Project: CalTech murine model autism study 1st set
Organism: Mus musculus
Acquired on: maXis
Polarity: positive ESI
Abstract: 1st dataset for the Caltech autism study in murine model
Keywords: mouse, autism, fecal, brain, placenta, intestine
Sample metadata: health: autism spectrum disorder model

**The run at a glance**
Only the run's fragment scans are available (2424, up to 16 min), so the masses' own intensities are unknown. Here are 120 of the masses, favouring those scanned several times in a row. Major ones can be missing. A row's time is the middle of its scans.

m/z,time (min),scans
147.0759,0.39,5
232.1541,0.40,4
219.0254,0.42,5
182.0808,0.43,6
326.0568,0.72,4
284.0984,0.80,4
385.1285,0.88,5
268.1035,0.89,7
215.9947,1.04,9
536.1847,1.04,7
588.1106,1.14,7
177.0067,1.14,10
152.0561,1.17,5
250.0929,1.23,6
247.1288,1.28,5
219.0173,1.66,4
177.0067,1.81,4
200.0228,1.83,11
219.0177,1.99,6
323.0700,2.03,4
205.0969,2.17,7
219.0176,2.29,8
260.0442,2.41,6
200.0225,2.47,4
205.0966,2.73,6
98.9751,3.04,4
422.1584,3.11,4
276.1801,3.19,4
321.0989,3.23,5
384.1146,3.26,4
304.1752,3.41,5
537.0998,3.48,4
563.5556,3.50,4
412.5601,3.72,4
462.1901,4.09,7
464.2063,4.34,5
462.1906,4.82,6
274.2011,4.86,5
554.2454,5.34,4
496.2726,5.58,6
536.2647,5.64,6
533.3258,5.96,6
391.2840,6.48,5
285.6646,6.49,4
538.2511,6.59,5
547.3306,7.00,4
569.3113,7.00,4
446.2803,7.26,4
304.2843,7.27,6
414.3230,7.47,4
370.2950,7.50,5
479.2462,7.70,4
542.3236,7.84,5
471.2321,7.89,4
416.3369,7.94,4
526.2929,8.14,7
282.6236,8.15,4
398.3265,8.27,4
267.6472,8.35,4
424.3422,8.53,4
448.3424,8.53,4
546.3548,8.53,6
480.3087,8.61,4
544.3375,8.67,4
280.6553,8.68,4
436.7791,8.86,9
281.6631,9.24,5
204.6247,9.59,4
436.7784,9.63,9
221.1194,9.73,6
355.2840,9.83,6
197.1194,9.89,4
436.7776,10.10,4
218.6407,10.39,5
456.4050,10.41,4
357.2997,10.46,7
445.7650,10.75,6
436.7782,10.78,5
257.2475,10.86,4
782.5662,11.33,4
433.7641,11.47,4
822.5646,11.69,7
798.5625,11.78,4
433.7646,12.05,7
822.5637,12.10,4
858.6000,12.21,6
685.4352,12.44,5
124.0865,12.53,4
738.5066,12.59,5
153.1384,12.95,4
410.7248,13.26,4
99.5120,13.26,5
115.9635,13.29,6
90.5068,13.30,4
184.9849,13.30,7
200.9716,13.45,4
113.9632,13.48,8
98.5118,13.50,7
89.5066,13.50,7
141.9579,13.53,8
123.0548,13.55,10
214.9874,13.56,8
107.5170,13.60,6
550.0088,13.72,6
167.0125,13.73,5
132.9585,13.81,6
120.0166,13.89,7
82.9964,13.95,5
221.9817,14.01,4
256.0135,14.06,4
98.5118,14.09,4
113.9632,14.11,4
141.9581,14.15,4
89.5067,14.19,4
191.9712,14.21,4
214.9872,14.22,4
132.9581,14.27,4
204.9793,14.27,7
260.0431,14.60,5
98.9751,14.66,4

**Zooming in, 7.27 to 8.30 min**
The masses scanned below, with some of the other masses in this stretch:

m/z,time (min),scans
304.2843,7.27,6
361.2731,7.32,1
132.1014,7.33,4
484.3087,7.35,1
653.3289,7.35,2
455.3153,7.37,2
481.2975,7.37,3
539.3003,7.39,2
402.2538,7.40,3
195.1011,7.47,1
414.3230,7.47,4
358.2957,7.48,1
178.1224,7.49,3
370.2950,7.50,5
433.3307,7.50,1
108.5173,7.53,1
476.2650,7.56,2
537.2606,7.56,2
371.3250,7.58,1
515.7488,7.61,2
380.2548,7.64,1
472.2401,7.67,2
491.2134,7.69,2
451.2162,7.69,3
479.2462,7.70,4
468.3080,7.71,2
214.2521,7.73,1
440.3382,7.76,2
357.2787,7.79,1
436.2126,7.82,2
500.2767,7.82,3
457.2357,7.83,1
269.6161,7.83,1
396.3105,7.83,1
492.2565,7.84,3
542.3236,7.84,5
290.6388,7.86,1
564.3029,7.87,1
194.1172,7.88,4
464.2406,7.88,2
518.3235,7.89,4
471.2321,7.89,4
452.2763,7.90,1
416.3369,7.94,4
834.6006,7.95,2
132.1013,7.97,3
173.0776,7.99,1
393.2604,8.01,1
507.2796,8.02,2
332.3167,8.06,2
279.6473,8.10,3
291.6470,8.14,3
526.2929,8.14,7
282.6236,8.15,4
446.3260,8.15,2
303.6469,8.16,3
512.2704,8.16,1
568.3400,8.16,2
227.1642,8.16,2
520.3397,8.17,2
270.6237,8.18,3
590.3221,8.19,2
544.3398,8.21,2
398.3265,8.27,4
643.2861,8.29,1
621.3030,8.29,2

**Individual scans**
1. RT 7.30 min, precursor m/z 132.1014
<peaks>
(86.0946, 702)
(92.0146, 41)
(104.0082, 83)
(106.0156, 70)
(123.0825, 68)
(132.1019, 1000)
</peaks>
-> Ion formula C6H14NO2+; adduct and structure open. This scan alone may not settle the call.

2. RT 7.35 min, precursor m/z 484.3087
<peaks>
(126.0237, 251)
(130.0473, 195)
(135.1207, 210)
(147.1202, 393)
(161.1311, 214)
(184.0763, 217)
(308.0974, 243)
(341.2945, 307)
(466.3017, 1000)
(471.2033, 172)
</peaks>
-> Ion formula C26H46NO5S+; adduct and structure open. Some main peaks are unassigned, so the spectrum may be mixed.

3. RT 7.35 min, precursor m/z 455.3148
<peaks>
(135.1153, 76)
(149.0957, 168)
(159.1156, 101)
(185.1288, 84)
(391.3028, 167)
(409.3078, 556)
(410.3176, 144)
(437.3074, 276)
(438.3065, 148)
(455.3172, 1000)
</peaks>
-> Ion formula C29H43O4+; adduct and structure open. Estimated probability 0.99.
Peak assignments: 135.1153 C10H15+; 149.0957 C10H13O+; 159.1156 C12H15+; 409.3078 C28H41O2+ (loss of CH2O2); 410.3176 C28H42O2+•; 455.3172 precursor

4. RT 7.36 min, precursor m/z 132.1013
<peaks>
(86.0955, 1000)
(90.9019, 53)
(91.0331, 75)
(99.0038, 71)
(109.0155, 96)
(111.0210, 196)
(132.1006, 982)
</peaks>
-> [M+H]+ of C6H13NO2; a weak lead is Leucine, CC(C)CC(N)C(=O)O or something close to it. This scan alone may not settle the call. Estimated probability 0.65.
Peak assignments: 86.0955 C5H12N+ (loss of CH2O2); 132.1006 precursor

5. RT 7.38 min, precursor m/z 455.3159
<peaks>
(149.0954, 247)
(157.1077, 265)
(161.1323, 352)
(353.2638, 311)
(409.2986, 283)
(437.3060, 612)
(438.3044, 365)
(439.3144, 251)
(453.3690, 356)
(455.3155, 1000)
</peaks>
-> Tentative composition C29H43O4+. Some main peaks are unassigned, so the spectrum may be mixed.

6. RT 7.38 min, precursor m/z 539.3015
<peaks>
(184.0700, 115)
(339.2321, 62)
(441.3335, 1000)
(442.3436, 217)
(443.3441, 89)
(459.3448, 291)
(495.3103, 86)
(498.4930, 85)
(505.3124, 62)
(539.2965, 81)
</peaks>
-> Ion C27H48NaO7S+, likely [M+Na]+ of C27H48O7S; structure open. This scan alone may not settle the call. Estimated probability 0.73.
Peak assignments: 441.3335 C27H46NaO3+ (loss of H2O4S); 459.3448 C27H48NaO4+ (loss of SO3); 495.3103 C26H48NaO5S+ (loss of CO2); 505.3124 C27H46NaO7+ (loss of H2S); 539.2965 precursor

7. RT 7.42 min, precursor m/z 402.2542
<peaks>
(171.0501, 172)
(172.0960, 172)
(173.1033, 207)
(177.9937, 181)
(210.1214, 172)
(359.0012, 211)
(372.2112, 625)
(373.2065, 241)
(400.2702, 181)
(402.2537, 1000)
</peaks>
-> No annotation.

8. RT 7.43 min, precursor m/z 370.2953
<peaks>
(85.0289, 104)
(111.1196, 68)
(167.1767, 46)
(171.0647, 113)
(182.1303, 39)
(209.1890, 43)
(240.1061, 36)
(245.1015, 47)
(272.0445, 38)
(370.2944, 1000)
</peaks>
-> Tentative composition C21H40NO4+.

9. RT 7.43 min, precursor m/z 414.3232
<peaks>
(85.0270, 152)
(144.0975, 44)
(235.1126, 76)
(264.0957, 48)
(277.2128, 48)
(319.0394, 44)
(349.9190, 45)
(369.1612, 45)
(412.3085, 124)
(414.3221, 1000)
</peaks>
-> Tentative composition C23H44NO5+. This scan alone may not settle the call.

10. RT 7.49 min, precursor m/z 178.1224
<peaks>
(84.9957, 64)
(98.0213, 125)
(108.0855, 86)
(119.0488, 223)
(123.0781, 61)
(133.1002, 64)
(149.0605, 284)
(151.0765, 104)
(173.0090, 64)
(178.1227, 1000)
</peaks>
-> Tentative composition C11H16NO+.

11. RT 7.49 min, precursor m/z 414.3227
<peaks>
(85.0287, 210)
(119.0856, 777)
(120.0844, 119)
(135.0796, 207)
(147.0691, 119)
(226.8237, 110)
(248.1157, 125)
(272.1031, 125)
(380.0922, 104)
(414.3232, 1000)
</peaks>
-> Tentative composition C23H44NO5+. This scan alone may not settle the call.

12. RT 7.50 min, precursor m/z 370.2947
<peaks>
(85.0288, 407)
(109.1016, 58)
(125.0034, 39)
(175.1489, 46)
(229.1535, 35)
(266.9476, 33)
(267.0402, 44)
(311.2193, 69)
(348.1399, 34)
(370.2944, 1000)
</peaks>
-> Ion formula C21H40NO4+; adduct and structure open. Estimated probability 0.95.
Peak assignments: 85.0288 C4H5O2+; 109.1016 C8H13+; 311.2193 C18H31O4+ (loss of C3H9N); 370.2944 precursor

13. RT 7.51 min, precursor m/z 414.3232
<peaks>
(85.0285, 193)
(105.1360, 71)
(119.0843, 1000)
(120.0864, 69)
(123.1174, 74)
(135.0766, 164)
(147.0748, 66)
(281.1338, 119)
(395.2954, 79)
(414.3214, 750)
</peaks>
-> Tentative composition C23H44NO5+. This scan alone may not settle the call. Estimated probability 0.76.
Peak assignments: 85.0285 C4H5O2+; 119.0843 C9H11+; 123.1174 C9H15+; 414.3214 precursor

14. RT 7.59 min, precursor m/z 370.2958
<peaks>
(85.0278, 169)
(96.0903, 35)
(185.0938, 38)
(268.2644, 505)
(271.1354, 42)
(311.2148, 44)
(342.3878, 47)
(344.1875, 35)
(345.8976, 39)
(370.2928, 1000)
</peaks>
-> Tentative composition C21H40NO4+.

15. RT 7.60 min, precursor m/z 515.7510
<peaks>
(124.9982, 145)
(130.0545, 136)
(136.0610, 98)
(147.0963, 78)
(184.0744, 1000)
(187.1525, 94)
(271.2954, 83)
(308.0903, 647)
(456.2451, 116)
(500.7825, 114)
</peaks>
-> No confident match or formula.

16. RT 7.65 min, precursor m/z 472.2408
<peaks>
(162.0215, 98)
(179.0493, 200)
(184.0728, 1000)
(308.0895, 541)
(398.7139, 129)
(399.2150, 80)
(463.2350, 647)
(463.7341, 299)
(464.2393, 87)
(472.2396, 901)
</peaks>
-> Not annotated.

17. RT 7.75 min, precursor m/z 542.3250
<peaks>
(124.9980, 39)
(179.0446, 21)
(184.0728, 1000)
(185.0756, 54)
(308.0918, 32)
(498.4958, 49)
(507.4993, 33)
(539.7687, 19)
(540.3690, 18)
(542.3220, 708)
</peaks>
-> Ion formula C28H49NO7P+; adduct and structure open. This scan alone may not settle the call. Estimated probability 0.98.
Peak assignments: 184.0728 C5H15NO4P+; 542.3220 precursor

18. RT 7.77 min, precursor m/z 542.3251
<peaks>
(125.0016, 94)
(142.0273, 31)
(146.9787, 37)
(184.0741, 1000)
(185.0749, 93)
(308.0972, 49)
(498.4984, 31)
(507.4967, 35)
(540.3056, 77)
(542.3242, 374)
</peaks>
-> Tentatively the lipid LPC 20:5 (C28H48NO7P, [M+H]+). This scan alone may not settle the call. Estimated probability 0.53.

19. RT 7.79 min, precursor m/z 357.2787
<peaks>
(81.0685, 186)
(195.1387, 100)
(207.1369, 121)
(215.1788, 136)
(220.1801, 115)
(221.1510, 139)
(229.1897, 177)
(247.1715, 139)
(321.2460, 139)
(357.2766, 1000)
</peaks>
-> Tentative composition C24H37O2+.

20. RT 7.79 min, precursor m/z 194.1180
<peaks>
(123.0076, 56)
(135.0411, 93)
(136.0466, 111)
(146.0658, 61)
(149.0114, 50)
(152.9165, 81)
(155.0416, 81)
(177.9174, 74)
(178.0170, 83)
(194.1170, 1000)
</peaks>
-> Tentative composition C11H16NO2+. This scan alone may not settle the call.

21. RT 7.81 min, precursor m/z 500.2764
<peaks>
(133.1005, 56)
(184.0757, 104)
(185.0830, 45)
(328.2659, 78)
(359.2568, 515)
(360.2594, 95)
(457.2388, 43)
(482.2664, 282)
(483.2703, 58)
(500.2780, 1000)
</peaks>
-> Ion formula C25H43NO7P+; adduct and structure open. Estimated probability 0.99. Class: Glycerophospholipids.
Peak assignments: 133.1005 C10H13+; 184.0757 C12H10NO+; 359.2568 C23H35O3+; 482.2664 C25H41NO6P+ (loss of H2O); 500.2780 precursor

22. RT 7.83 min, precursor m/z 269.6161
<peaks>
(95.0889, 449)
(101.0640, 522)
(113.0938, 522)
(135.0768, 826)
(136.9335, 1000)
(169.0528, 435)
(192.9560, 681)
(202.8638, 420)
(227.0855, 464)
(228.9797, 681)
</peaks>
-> No annotation.

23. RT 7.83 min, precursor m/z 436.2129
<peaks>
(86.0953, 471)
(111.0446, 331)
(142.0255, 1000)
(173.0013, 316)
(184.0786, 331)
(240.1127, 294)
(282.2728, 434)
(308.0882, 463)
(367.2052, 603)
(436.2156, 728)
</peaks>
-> Low-mass fragments fit 111.0446 C6H7O2+, 86.0953 C5H12N+.

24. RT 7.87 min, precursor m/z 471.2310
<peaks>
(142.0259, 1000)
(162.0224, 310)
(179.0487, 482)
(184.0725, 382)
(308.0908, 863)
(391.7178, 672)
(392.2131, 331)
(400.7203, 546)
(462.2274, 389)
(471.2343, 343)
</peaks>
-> No confident match or formula.

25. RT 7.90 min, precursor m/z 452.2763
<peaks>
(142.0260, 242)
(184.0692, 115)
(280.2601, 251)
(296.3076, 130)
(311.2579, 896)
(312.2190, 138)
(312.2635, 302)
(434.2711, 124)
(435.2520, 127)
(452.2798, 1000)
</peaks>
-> Precursor ion composition C21H43NO7P+; no structure assigned.
Peak assignments: 142.0260 C2H9NO4P+; 311.2579 C19H35O3+; 435.2520 C21H40O7P+ (loss of NH3); 452.2798 precursor

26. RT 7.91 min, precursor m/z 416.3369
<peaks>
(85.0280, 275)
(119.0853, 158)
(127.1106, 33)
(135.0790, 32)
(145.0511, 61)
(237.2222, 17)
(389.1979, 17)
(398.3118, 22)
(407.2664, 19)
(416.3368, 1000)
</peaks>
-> Tentative composition C23H46NO5+. Estimated probability 0.59. Class: Fatty Acyls.
Peak assignments: 85.0280 C4H5O2+; 119.0853 C9H11+; 127.1106 C8H15O+; 135.0790 C9H11O+; 416.3368 precursor

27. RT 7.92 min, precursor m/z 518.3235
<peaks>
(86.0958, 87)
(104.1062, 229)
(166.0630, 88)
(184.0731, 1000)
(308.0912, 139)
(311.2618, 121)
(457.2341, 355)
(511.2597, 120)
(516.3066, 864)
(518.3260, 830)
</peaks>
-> Lipid: LPC 18:3 (C26H48NO7P, [M+H]+). Double-bond position and branching are not determined.
Peak assignments: 86.0958 C5H12N+; 104.1062 C5H14NO+; 166.0630 C5H13NO3P+; 184.0731 C5H15NO4P+; 518.3260 precursor

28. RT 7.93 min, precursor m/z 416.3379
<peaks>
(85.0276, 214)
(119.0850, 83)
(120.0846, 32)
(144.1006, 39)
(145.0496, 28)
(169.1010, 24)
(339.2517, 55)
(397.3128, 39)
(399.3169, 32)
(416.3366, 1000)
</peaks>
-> Level 3: CAR 16:0;O | C23H45NO5 | [M+H]+. The places of the oxygens and of any double bond are not determined.
Peak assignments: 85.0276 C4H5O2+; 119.0850 C9H11+; 144.1006 C7H14NO2+; 145.0496 C6H9O4+; 169.1010 C13H13+; 339.2517 C20H35O4+; 416.3366 precursor

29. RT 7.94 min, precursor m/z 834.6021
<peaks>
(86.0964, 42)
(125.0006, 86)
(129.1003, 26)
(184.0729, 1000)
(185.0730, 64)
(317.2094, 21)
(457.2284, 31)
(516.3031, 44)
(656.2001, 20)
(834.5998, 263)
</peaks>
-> [M+H]+ of PC 40:6, C48H84NO8P (rule-based lipid annotation). Only the total of carbons and double bonds is known.
Peak assignments: 86.0964 C5H12N+; 184.0729 C5H15NO4P+; 516.3031 C26H47NO7P+; 834.5998 precursor

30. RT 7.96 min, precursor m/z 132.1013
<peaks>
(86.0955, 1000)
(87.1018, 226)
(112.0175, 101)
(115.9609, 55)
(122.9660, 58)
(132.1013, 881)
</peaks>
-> Ion C6H14NO2+, likely [M+H]+ of C6H13NO2; structure open. Estimated probability 0.95.
Ranked candidates for C6H13NO2 [M+H]+: Leucine, CC(C)CC(N)C(=O)O: 0.30; not listed: 0.70
Peak assignments: 86.0955 C5H12N+ (loss of CH2O2); 132.1013 precursor

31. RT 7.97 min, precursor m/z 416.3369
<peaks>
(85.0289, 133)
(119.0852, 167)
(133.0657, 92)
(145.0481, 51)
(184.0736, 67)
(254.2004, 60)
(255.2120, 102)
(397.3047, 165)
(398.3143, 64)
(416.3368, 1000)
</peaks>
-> Level 3: CAR 16:0;O | C23H45NO5 | [M+H]+. Only the carbons, unsaturation and extra oxygens of the chain are known.
Peak assignments: 85.0289 C4H5O2+; 119.0852 C9H11+; 145.0481 C6H9O4+; 416.3368 precursor

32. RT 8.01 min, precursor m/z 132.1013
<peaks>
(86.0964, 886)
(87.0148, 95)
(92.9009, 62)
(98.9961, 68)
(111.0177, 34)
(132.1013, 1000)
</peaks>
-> Ion C6H14NO2+, likely [M+H]+ of C6H13NO2; structure open. Estimated probability 0.98. Class: Carboxylic acids and derivatives.
Peak assignments: 86.0964 C5H12N+ (loss of CH2O2); 132.1013 precursor

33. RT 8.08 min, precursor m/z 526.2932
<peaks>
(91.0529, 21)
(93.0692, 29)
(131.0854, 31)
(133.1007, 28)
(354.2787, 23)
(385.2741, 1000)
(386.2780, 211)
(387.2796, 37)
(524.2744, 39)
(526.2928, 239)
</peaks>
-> Lipid: LPE 22:6 (C27H44NO7P, [M+H]+). The chain is known only by its carbons and double bonds.
Peak assignments: 385.2741 C25H37O3+; 526.2928 precursor

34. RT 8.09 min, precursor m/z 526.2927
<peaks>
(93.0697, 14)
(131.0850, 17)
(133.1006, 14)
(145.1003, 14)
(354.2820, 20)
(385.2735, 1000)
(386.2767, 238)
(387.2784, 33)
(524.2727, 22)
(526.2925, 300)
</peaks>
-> LPE 22:6, C27H44NO7P, [M+H]+; lysophosphatidylethanolamine by its class-specific fragments. Double-bond position and branching are not determined.
Peak assignments: 385.2735 C25H37O3+; 526.2925 precursor

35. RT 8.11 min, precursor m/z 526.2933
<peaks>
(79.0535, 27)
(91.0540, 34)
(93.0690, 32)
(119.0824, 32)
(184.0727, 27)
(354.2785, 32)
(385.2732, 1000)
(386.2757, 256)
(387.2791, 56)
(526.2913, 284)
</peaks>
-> Level 3: LPE 22:6 | C27H44NO7P | [M+H]+. The chain is known only by its carbons and double bonds.
Peak assignments: 385.2732 C25H37O3+; 526.2913 precursor

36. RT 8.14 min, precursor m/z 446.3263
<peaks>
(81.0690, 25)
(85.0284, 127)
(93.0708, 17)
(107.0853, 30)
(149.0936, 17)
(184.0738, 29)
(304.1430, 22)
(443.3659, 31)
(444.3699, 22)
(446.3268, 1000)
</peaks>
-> Ion formula C27H44NO4+; adduct and structure open. Estimated probability 0.95.
Peak assignments: 81.0690 C6H9+; 85.0284 C4H5O2+; 107.0853 C8H11+; 446.3268 precursor

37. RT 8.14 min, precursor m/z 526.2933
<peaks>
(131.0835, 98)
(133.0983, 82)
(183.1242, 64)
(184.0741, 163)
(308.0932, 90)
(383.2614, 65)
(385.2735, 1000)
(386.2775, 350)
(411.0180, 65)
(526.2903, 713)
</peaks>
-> Ion formula C27H45NO7P+; adduct and structure open. Estimated probability 0.95. Class: Glycerophospholipids.
Peak assignments: 385.2735 C25H37O3+; 526.2903 precursor

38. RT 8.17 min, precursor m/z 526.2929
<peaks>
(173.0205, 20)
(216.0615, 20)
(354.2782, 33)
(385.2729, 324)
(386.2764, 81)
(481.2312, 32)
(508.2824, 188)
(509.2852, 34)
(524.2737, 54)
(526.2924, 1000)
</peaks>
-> Level 3: LPE 22:6 | C27H44NO7P | [M+H]+.
Peak assignments: 173.0205 C3H10O6P+; 216.0615 C5H15NO6P+; 354.2782 C24H36NO+; 385.2729 C25H37O3+; 481.2312 C25H38O7P+ (loss of C2H7N); 508.2824 C27H43NO6P+ (loss of H2O); 526.2924 precursor

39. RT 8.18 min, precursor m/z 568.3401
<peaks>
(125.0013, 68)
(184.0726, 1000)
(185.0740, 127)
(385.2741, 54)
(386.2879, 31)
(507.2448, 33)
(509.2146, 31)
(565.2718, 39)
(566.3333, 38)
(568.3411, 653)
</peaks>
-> [M+H]+ of LPC 22:6, C30H50NO7P (rule-based lipid annotation).
Peak assignments: 184.0726 C5H15NO4P+; 385.2741 C25H37O3+; 568.3411 precursor

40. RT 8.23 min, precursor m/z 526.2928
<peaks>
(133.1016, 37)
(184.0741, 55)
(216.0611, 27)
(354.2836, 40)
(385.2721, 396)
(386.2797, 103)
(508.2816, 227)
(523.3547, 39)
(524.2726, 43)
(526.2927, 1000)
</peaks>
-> Ion formula C27H45NO7P+; adduct and structure open. Estimated probability 0.98.
Peak assignments: 133.1016 C10H13+; 216.0611 C5H15NO6P+; 385.2721 C25H37O3+; 386.2797 C21H41NO3P+; 508.2816 C27H43NO6P+ (loss of H2O); 526.2927 precursor

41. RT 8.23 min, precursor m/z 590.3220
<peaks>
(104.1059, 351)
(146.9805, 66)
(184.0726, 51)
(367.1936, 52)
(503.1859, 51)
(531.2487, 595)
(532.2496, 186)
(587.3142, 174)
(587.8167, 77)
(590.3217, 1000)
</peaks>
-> Elutes with scan 39, and the two masses fit one molecule, C30H50NO7P, as [M+H]+ there and [M+Na]+ here. Probably LPC 22:6, C30H50NO7P, as [M+Na]+. Estimated probability 0.83.
Peak assignments: 104.1059 C5H14NO+; 146.9805 C2H5NaO4P+; 531.2487 C27H41NaO7P+ (loss of C3H9N); 590.3217 precursor

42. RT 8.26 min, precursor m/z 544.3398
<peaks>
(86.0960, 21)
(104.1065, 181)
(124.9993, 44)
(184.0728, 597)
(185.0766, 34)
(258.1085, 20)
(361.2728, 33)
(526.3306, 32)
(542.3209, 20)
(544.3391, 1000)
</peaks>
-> Lipid: LPC 20:4 (C28H50NO7P, [M+H]+).
Peak assignments: 104.1065 C5H14NO+; 124.9993 C2H6O4P+; 184.0728 C5H15NO4P+; 361.2728 C23H37O3+; 526.3306 C28H49NO6P+ (loss of H2O); 544.3391 precursor

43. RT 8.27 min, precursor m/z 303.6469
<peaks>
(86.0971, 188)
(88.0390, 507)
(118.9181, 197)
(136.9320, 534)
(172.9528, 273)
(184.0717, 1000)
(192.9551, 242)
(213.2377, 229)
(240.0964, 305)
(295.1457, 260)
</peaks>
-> Low-mass fragments fit 88.0390 C3H6NO2+, 86.0971 C5H12N+.

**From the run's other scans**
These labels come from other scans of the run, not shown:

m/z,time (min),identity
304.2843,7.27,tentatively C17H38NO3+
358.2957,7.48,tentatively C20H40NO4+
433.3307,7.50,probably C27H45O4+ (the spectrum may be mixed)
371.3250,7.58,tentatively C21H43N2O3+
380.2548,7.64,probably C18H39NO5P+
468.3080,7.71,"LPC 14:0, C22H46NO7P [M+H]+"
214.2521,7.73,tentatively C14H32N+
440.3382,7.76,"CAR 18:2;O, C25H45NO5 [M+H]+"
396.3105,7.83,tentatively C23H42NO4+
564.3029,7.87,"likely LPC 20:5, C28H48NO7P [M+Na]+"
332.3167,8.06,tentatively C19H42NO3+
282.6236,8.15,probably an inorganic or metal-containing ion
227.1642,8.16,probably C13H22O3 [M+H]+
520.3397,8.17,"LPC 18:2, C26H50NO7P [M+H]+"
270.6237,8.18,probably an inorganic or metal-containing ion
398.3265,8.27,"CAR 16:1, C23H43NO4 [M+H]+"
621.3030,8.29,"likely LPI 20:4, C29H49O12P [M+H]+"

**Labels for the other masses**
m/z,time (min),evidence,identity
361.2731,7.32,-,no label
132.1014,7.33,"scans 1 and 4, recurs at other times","tentatively Leucine or an isomer, C6H13NO2 [M+H]+ (perhaps background, or a peak's tail)"
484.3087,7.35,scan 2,probably C26H46NO5S+ (the spectrum may be mixed)
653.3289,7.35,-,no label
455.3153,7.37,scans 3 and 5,C29H43O4+
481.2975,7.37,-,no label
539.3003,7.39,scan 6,probably C27H48O7S [M+Na]+
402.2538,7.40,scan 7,no label
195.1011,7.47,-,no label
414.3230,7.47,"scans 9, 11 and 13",tentatively C23H44NO5+
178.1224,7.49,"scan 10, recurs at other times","tentatively C11H16NO+ (perhaps background, or a peak's tail)"
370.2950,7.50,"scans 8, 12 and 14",tentatively C21H40NO4+
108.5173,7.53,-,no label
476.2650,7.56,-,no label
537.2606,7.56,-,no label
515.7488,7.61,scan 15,no label
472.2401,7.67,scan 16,no label
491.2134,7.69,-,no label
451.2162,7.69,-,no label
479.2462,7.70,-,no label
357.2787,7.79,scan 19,tentatively C24H37O2+
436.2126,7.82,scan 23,no label
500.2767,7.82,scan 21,C25H43NO7P+
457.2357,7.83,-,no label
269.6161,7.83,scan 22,no label
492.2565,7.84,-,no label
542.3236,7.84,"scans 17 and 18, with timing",probably [M+H]+ of the molecule that gives 564.3029 (likely LPC 20:5)
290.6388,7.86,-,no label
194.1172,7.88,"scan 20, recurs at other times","tentatively C11H16NO2+ (perhaps background, or a peak's tail)"
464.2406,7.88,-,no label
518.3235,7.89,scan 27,"LPC 18:3, C26H48NO7P [M+H]+"
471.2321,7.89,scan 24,no label
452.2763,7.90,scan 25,C21H43NO7P+
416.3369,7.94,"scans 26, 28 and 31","CAR 16:0;O, C23H45NO5 [M+H]+"
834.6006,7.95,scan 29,"PC 40:6, C48H84NO8P [M+H]+"
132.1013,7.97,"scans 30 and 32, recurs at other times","probably C6H13NO2 [M+H]+ (perhaps background, or a peak's tail)"
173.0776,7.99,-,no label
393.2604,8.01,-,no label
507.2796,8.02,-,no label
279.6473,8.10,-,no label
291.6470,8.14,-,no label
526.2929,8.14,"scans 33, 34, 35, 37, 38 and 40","LPE 22:6, C27H44NO7P [M+H]+"
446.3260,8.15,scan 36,C27H44NO4+
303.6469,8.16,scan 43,no label
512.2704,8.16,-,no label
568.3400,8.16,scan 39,"LPC 22:6, C30H50NO7P [M+H]+"
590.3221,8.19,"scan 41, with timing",probably [M+Na]+ of the molecule that gives 568.3400 (LPC 22:6)
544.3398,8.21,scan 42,"LPC 20:4, C28H50NO7P [M+H]+"
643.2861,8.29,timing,probably [M+Na]+ of the molecule that gives 621.3030 (likely LPI 20:4)

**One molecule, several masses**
- At 7.87 min, 2 masses probably come from one molecule, likely LPC 20:5 (C28H48NO7P): 564.3029 [M+Na]+ and 542.3236 [M+H]+.
- At 8.16 min, 2 masses probably come from one molecule, LPC 22:6 (C30H50NO7P): 568.3400 [M+H]+ and 590.3221 [M+Na]+.
- At 8.29 min, 2 masses probably come from one molecule, likely LPI 20:4 (C29H49O12P): 621.3030 [M+H]+ and 643.2861 [M+Na]+.